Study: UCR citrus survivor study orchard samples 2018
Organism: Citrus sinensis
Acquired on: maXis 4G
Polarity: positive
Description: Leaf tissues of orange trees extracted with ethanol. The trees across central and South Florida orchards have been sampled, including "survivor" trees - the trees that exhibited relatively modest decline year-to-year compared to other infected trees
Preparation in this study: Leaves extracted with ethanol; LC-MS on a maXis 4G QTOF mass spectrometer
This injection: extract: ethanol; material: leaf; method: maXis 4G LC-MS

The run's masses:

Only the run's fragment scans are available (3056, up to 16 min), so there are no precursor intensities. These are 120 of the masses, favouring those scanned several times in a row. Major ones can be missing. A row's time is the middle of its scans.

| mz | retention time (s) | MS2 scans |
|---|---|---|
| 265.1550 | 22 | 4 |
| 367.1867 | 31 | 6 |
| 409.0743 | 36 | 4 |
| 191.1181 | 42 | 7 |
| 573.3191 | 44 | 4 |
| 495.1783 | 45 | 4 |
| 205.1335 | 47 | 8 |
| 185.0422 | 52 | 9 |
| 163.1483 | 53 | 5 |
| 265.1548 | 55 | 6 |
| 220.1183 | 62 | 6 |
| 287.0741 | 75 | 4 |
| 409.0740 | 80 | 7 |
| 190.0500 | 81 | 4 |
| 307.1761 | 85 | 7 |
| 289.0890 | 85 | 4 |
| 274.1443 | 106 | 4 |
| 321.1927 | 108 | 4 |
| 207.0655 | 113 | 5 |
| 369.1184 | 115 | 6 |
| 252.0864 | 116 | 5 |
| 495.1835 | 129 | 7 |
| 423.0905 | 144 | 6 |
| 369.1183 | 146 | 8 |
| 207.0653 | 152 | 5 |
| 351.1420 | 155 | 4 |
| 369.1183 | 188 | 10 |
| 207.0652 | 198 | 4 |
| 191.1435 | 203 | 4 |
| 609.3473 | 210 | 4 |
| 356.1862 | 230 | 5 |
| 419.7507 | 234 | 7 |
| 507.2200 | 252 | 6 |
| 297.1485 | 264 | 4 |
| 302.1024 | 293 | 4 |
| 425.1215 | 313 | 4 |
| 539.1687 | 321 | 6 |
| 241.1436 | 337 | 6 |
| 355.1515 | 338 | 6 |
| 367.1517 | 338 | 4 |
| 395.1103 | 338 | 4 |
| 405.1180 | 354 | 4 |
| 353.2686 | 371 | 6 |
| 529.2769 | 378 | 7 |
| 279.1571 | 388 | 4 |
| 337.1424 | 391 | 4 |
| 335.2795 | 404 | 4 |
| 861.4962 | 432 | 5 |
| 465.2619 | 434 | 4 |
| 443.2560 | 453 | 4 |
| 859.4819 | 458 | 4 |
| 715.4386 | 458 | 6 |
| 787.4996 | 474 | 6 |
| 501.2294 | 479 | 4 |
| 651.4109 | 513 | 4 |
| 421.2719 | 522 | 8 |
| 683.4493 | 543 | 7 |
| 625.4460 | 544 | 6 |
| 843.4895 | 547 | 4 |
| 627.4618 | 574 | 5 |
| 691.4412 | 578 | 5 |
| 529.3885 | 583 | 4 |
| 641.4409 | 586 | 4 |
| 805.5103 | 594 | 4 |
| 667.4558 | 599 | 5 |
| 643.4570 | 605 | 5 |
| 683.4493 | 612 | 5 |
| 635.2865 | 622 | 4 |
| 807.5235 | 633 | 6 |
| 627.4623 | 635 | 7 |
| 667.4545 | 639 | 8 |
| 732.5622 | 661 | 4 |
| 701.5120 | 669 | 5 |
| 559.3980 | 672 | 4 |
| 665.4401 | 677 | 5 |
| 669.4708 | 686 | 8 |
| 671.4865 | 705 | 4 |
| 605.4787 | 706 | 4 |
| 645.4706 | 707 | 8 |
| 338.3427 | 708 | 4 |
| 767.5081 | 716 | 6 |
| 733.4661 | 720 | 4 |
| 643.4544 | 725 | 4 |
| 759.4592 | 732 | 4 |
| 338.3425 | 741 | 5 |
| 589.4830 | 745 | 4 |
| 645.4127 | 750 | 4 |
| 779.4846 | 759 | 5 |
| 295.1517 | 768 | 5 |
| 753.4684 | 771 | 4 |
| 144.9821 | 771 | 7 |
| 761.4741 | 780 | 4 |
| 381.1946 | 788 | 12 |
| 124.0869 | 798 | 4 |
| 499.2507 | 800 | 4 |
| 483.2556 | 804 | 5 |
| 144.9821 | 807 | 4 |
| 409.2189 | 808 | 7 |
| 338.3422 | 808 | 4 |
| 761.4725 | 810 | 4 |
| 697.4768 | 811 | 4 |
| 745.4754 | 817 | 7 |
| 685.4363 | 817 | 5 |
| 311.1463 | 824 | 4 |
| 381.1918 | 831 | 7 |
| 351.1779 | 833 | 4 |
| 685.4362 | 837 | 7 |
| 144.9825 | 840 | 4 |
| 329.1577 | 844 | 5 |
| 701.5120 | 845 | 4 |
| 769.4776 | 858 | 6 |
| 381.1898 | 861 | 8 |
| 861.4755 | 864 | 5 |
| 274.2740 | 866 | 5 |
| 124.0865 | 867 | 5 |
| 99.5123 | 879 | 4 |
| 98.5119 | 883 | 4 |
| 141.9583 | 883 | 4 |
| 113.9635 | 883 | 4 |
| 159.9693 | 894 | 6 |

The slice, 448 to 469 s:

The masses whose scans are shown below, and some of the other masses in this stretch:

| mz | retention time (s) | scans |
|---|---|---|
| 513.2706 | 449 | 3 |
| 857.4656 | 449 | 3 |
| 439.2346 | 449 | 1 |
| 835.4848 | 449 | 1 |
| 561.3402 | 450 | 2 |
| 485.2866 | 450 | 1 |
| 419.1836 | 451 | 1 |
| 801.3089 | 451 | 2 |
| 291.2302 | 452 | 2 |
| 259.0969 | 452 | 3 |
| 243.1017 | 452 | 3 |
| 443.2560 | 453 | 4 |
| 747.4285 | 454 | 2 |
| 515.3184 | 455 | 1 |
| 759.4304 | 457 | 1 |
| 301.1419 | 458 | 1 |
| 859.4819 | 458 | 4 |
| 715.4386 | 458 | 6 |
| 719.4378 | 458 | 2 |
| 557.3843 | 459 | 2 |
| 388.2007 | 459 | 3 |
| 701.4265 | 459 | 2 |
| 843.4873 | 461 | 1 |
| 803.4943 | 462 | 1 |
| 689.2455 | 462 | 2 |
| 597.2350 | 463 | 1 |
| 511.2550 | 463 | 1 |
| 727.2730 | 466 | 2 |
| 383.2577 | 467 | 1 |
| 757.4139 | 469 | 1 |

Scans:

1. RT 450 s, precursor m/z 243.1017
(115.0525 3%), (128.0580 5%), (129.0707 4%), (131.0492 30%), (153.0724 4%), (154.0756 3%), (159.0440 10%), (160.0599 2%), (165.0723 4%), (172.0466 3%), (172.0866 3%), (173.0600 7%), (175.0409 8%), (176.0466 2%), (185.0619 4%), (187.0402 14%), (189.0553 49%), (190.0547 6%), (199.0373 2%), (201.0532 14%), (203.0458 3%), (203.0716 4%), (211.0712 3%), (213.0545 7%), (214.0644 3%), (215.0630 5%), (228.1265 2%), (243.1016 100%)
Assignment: The ion is C15H15O3+. A better scan would help confirm this.
Chance of each structure: 13% Auraptenol, C=C(C)C(O)Cc1c(OC)ccc2ccc(=O)oc12 as [M+H-H2O]+ | 4% Meranzin, COc1ccc2ccc(=O)oc2c1CC(O)C(C)(C)O as [M+H-2H2O]+ | 83% not listed
Assigned peaks: m/z 243.1016 C15H15O3+ precursor | m/z 213.0545 C13H9O3+ (loss of C2H6) | m/z 189.0553 C11H9O3+ (loss of C4H6) | m/z 173.0600 C11H9O2+ (loss of C4H6O) | m/z 159.0440 C10H7O2+ (loss of C5H8O) | m/z 131.0492 C9H7O+ (loss of C6H8O2) | m/z 129.0707 C10H9+ (loss of C5H6O3)

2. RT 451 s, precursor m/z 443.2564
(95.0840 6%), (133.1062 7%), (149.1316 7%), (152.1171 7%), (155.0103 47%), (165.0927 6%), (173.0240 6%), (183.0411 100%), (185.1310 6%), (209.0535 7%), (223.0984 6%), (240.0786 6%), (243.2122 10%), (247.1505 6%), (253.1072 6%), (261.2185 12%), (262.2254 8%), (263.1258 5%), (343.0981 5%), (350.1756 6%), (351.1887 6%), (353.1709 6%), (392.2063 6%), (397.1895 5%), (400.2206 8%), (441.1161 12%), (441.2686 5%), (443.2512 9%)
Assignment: Best ion formula, uncertain: C23H40O6P+. Another ion of the same compound would help confirm this.
Assigned peaks: m/z 443.2512 C23H40O6P+ precursor | m/z 183.0411 C5H12O5P+ | m/z 155.0103 C3H8O5P+ | m/z 149.1316 C11H17+

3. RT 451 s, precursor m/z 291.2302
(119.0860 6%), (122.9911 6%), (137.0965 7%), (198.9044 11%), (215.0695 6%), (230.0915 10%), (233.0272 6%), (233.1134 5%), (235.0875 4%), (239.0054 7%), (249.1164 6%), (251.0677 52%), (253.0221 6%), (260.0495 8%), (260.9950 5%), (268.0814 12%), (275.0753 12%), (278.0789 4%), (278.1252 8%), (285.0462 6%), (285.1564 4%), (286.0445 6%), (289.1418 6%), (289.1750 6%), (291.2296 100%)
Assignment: Not annotated.

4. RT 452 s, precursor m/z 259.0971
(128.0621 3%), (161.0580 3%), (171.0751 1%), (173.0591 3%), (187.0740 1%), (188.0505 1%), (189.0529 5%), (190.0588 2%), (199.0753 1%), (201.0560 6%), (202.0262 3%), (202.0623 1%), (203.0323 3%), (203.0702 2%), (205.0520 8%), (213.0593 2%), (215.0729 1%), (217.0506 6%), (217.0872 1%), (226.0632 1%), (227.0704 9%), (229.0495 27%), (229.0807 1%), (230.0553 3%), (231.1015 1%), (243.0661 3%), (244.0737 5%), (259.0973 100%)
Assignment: Likely formula C15H14O4 ([M+H]+, ion C15H15O4+). Likely class: Coumarins and derivatives.
Chance of each structure for C15H14O4 [M+H]+: 24% Xanthoxyletin, COc1c2c(cc3oc(=O)ccc13)OC(C)(C)C=C2 | 7% 5-Methoxyseselin, COc1cc2c(c3oc(=O)ccc13)C=CC(C)(C)O2 | 69% not listed
Assigned peaks: m/z 259.0973 C15H15O4+ precursor | m/z 244.0737 C14H12O4+• | m/z 243.0661 C14H11O4+ (loss of CH4) | m/z 229.0495 C13H9O4+ (loss of C2H6) | m/z 227.0704 C14H11O3+ (loss of CH4O) | m/z 217.0506 C12H9O4+ (loss of C3H6) | m/z 203.0702 C12H11O3+ (loss of C3H4O) | m/z 199.0753 C13H11O2+ (loss of C2H4O2) | m/z 173.0591 C11H9O2+ (loss of C4H6O2)

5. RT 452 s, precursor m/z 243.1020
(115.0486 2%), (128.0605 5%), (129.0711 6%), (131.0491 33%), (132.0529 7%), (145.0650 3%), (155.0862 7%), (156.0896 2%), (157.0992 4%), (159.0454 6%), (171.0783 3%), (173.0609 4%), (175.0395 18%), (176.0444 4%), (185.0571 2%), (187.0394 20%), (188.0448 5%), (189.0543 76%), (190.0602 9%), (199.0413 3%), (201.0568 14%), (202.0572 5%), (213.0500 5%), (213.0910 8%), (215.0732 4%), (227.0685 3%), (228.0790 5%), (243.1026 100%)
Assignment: The ion is C15H15O3+. A better scan would help confirm this.
Chance of each structure: 13% Auraptenol, C=C(C)C(O)Cc1c(OC)ccc2ccc(=O)oc12 as [M+H-H2O]+ | 4% Meranzin, COc1ccc2ccc(=O)oc2c1CC(O)C(C)(C)O as [M+H-2H2O]+ | 83% not listed
Assigned peaks: m/z 243.1026 C15H15O3+ precursor | m/z 213.0910 C14H13O2+ (loss of CH2O) | m/z 189.0543 C11H9O3+ (loss of C4H6) | m/z 187.0394 C11H7O3+ (loss of C4H8) | m/z 175.0395 C10H7O3+ (loss of C5H8) | m/z 155.0862 C12H11+ (loss of C3H4O3) | m/z 131.0491 C9H7O+ (loss of C6H8O2)

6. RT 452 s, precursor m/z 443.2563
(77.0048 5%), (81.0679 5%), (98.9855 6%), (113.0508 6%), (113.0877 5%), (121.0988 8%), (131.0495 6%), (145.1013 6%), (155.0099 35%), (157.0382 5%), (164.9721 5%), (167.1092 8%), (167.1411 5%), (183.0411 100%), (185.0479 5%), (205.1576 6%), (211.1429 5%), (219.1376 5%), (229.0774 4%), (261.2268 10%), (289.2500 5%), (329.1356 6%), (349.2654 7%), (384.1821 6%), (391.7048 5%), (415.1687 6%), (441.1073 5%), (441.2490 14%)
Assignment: Best ion formula, uncertain: C23H40O6P+. Another ion of the same compound would help confirm this.
Assigned peaks: m/z 219.1376 C14H19O2+ | m/z 205.1576 C14H21O+ | m/z 183.0411 C5H12O5P+ | m/z 155.0099 C3H8O5P+ | m/z 145.1013 C11H13+ | m/z 131.0495 C9H7O+

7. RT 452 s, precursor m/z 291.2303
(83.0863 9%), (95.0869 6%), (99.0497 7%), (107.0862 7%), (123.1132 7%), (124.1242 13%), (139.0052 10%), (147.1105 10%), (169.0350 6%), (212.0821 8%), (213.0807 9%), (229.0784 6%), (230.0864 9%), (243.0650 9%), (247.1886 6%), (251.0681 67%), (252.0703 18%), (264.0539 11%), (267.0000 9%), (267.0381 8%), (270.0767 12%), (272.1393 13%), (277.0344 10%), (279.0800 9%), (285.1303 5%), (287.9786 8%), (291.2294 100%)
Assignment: By mass alone: 83.0863 C6H11+.

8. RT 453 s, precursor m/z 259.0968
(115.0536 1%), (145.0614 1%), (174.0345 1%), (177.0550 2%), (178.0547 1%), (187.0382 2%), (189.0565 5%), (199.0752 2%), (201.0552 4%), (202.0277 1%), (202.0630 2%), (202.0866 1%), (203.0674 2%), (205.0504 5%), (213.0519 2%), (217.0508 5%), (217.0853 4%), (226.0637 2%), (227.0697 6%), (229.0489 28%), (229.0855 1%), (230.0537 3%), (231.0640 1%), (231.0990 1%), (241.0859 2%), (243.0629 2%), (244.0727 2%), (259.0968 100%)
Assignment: The ion is C15H15O4+.
Assigned peaks: m/z 259.0968 C15H15O4+ precursor | m/z 241.0859 C15H13O3+ (loss of H2O) | m/z 231.0640 C13H11O4+ (loss of C2H4) | m/z 229.0855 C14H13O3+ (loss of CH2O) | m/z 229.0489 C13H9O4+ (loss of C2H6) | m/z 227.0697 C14H11O3+ (loss of CH4O) | m/z 217.0853 C13H13O3+ (loss of C2H2O) | m/z 205.0504 C11H9O4+ (loss of C4H6) | m/z 201.0552 C12H9O3+ (loss of C3H6O) | m/z 199.0752 C13H11O2+ (loss of C2H4O2) | m/z 187.0382 C11H7O3+ (loss of C4H8O) | m/z 177.0550 C10H9O3+ (loss of C5H6O)

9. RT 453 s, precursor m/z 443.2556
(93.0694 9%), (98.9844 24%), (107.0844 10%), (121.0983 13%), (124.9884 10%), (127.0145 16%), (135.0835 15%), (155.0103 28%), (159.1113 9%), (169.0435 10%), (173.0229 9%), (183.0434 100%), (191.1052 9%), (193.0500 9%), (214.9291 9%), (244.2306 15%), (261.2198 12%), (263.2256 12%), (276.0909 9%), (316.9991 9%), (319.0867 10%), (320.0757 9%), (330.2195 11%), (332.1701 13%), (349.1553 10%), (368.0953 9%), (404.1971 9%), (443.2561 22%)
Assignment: Best ion formula, uncertain: C23H40O6P+. Another ion of the same compound would help confirm this.
Assigned peaks: m/z 443.2561 C23H40O6P+ precursor | m/z 330.2195 C21H30O3+• | m/z 261.2198 C18H29O+ (loss of C5H11O5P) | m/z 183.0434 C12H7O2+ | m/z 155.0103 C3H8O5P+ | m/z 127.0145 C2H8O4P+ | m/z 98.9844 H4O4P+ | m/z 93.0694 C7H9+

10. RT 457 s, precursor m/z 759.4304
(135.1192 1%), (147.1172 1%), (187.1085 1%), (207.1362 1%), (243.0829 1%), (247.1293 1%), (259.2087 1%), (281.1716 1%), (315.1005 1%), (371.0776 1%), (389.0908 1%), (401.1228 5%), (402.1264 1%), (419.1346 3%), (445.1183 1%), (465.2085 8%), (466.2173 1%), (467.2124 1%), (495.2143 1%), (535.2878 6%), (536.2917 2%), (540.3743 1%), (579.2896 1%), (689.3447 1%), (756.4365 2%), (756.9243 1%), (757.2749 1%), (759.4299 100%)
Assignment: Best ion formula, uncertain: C40H64NaO12+.
Assigned peaks: m/z 759.4299 C40H64NaO12+ precursor | m/z 465.2085 C22H34NaO9+ | m/z 419.1346 C21H23O9+ | m/z 371.0776 C19H15O8+ | m/z 281.1716 C14H26NaO4+ | m/z 247.1293 C13H20NaO3+ | m/z 243.0829 C9H16NaO6+ | m/z 207.1362 C11H20NaO2+ | m/z 187.1085 C11H16NaO+ | m/z 147.1172 C11H15+

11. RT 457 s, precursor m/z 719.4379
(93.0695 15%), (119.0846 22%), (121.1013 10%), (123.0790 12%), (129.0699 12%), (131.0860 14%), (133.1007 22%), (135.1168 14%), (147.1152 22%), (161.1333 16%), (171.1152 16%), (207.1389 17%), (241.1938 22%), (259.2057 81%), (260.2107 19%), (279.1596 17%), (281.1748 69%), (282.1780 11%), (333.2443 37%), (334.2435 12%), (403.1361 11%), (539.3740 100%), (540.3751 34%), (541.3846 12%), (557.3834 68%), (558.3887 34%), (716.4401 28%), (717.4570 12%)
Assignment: Best ion formula, uncertain: C40H63O11+. A better scan would help confirm this.
Assigned peaks: m/z 557.3834 C34H53O6+ (loss of C6H10O5) | m/z 539.3740 C34H51O5+ (loss of C6H12O6) | m/z 281.1748 C16H25O4+ | m/z 279.1596 C16H23O4+ | m/z 259.2057 C18H27O+ | m/z 241.1938 C18H25+ | m/z 207.1389 C13H19O2+ | m/z 161.1333 C12H17+ | m/z 135.1168 C10H15+ | m/z 133.1007 C10H13+ | m/z 131.0860 C10H11+ | m/z 129.0699 C10H9+ | m/z 121.1013 C9H13+ | m/z 119.0846 C9H11+ | m/z 93.0695 C7H9+

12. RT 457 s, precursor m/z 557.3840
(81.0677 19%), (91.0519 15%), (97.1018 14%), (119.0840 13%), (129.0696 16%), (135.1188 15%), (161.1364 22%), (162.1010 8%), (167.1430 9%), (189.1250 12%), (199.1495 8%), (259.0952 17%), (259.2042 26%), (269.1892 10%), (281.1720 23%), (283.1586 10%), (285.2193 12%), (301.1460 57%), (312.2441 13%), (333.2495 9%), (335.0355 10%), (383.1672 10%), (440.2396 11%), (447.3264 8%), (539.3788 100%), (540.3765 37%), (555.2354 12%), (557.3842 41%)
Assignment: Best ion formula, uncertain: C34H53O6+.

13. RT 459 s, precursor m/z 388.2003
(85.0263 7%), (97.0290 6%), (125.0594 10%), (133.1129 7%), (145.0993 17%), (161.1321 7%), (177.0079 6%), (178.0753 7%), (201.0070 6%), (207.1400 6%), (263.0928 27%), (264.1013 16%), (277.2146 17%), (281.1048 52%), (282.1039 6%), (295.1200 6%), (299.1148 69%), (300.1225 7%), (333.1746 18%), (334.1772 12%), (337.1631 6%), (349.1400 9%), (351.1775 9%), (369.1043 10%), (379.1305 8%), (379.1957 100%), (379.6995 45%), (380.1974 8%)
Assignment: By mass alone: 161.1321 C12H17+, 97.0290 C5H5O2+.

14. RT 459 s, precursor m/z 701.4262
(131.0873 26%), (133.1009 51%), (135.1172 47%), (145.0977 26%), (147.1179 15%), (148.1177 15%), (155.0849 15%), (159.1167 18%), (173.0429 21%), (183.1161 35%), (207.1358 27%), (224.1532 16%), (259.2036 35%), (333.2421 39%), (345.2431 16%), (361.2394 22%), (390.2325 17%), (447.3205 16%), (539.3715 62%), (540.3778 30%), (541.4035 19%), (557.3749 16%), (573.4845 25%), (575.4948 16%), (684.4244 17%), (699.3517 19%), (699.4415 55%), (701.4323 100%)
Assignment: Neutral losses: C6H10O5 to 539.3715. By mass alone: 159.1167 C12H15+, 155.0849 C12H11+, 135.1172 C10H15+, 133.1009 C10H13+.

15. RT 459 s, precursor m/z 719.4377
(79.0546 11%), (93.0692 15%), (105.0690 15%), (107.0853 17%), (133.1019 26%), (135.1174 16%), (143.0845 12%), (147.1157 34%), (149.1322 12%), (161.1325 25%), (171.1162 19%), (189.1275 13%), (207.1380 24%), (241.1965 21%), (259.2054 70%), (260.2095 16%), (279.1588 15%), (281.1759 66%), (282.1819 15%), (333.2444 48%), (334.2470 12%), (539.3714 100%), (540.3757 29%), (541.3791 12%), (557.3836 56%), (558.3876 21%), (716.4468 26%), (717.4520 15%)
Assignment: Best ion formula, uncertain: C40H63O11+. A better scan would help confirm this.
Chance of each structure for C40H62O11 [M+H]+: 10% Hebelomic Acid F, CC(=O)OC1OC(C(C)(C)O)CCC1C1CCC2(C)C3=C(CCC12C)C1(C)CC(OC(=O)CC(C)(O)CC(=O)O)C(OC(C)=O)C(C)(C)C1CC3 | 90% not listed
Assigned peaks: m/z 557.3836 C34H53O6+ (loss of C6H10O5) | m/z 539.3714 C34H51O5+ (loss of C6H12O6) | m/z 281.1759 C16H25O4+ | m/z 279.1588 C16H23O4+ | m/z 259.2054 C18H27O+ | m/z 207.1380 C13H19O2+ | m/z 189.1275 C13H17O+ | m/z 171.1162 C13H15+ | m/z 161.1325 C12H17+ | m/z 149.1322 C11H17+ | m/z 135.1174 C10H15+ | m/z 133.1019 C10H13+ | m/z 107.0853 C8H11+ | m/z 105.0690 C8H9+ | m/z 93.0692 C7H9+ | m/z 79.0546 C6H7+

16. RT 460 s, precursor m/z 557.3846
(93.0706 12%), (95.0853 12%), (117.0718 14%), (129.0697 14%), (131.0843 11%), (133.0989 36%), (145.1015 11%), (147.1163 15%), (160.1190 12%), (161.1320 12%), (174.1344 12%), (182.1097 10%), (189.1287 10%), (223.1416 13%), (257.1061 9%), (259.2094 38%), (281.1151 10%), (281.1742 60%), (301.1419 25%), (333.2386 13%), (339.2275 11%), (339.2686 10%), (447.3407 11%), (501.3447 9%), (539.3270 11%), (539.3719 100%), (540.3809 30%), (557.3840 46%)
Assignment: Best ion formula, uncertain: C34H53O6+.
Chance of each structure for C34H52O6 [M+H]+: 14% CC1=CC(C)C(CC(C)C)OC(=O)C(C)=CC=CC=CCCCC(O)CC(=O)C(C)C(O)CCC(C)C(=O)C=C1 | 86% not listed
Assigned peaks: m/z 557.3840 C34H53O6+ precursor | m/z 540.3809 C34H52O5+• | m/z 539.3719 C34H51O5+ (loss of H2O) | m/z 339.2686 C24H35O+ | m/z 301.1419 C18H21O4+ | m/z 281.1742 C16H25O4+ | m/z 161.1320 C12H17+ | m/z 147.1163 C11H15+ | m/z 145.1015 C11H13+ | m/z 129.0697 C10H9+ | m/z 95.0853 C7H11+ | m/z 93.0706 C7H9+

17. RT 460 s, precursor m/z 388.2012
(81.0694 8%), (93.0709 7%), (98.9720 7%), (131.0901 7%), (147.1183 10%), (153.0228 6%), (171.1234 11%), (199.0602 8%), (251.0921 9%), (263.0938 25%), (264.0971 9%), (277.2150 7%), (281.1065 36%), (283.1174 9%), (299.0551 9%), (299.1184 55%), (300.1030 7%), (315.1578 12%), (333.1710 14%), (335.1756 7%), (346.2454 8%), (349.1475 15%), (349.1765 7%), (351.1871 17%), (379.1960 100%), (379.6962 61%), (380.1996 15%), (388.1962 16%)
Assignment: By mass alone: 171.1234 C7H15N4O+, 81.0694 C6H9+.

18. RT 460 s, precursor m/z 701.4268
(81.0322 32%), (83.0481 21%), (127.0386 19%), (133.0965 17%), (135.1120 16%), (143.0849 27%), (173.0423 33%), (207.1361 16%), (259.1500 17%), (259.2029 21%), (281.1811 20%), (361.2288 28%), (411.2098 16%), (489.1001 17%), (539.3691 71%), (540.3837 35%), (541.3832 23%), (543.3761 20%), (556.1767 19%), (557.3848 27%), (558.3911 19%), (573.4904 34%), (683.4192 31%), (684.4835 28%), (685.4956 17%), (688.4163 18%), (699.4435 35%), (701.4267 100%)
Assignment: Best ion formula, uncertain: C40H61O10+. A better scan would help confirm this.

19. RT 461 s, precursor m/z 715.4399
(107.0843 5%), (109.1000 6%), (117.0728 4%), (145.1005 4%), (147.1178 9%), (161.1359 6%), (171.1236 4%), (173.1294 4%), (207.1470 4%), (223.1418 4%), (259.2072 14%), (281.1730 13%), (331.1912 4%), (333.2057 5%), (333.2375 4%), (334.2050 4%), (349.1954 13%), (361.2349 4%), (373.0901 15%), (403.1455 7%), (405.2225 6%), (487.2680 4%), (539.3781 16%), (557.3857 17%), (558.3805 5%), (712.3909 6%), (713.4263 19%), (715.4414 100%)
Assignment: Best ion formula, uncertain: C39H64NaO10+. A better scan would help confirm this.

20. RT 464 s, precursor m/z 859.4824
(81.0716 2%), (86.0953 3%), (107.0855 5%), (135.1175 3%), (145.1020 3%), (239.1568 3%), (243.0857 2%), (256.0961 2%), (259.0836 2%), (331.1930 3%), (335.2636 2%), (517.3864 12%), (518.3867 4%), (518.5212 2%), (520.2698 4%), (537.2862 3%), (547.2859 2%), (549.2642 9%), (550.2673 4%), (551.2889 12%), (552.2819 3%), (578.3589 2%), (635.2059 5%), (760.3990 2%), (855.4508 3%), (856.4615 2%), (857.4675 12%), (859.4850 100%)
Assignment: By mass alone: 145.1020 C11H13+, 135.1175 C10H15+, 107.0855 C8H11+.

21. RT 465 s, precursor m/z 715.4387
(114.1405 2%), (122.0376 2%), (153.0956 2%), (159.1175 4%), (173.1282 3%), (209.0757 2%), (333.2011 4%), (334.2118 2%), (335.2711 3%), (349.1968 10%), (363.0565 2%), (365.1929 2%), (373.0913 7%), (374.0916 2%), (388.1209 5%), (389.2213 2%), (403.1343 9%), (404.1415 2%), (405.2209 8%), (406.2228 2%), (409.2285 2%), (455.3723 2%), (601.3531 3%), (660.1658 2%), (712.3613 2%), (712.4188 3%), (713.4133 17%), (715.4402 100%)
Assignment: Best ion formula, uncertain: C39H64NaO10+. A better scan would help confirm this.

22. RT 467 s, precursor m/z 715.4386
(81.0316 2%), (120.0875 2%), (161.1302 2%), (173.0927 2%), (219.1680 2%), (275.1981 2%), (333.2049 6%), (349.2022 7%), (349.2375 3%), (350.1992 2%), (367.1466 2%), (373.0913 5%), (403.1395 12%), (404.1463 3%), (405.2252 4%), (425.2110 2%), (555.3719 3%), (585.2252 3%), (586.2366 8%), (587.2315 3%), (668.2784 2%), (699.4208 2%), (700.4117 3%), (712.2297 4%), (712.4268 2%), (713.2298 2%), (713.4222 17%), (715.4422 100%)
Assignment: Best ion formula, uncertain: C39H64NaO10+. A better scan would help confirm this.

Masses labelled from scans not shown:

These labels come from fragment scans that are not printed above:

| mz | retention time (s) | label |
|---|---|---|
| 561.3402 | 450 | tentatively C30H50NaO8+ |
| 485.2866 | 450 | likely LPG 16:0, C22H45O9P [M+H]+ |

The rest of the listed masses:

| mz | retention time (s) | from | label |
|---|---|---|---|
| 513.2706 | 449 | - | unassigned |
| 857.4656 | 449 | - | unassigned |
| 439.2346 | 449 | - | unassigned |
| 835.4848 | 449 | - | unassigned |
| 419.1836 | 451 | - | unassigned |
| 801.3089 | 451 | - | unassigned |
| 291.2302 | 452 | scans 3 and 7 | unassigned |
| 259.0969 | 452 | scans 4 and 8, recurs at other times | probably C15H14O4 [M+H]+ (perhaps background, or a peak's tail) |
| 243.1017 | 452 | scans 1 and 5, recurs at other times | probably C15H15O3+ (perhaps background, or a peak's tail) |
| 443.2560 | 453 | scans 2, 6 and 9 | tentatively C23H40O6P+ |
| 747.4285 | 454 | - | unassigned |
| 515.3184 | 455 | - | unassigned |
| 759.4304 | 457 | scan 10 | tentatively C40H64NaO12+ |
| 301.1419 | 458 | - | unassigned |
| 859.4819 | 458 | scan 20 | unassigned |
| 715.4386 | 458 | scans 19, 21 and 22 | tentatively C39H64NaO10+ |
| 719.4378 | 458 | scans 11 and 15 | tentatively C40H63O11+ |
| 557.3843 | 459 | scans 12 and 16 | tentatively C34H53O6+ |
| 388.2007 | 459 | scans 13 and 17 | unassigned |
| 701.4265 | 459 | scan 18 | tentatively C40H61O10+ |
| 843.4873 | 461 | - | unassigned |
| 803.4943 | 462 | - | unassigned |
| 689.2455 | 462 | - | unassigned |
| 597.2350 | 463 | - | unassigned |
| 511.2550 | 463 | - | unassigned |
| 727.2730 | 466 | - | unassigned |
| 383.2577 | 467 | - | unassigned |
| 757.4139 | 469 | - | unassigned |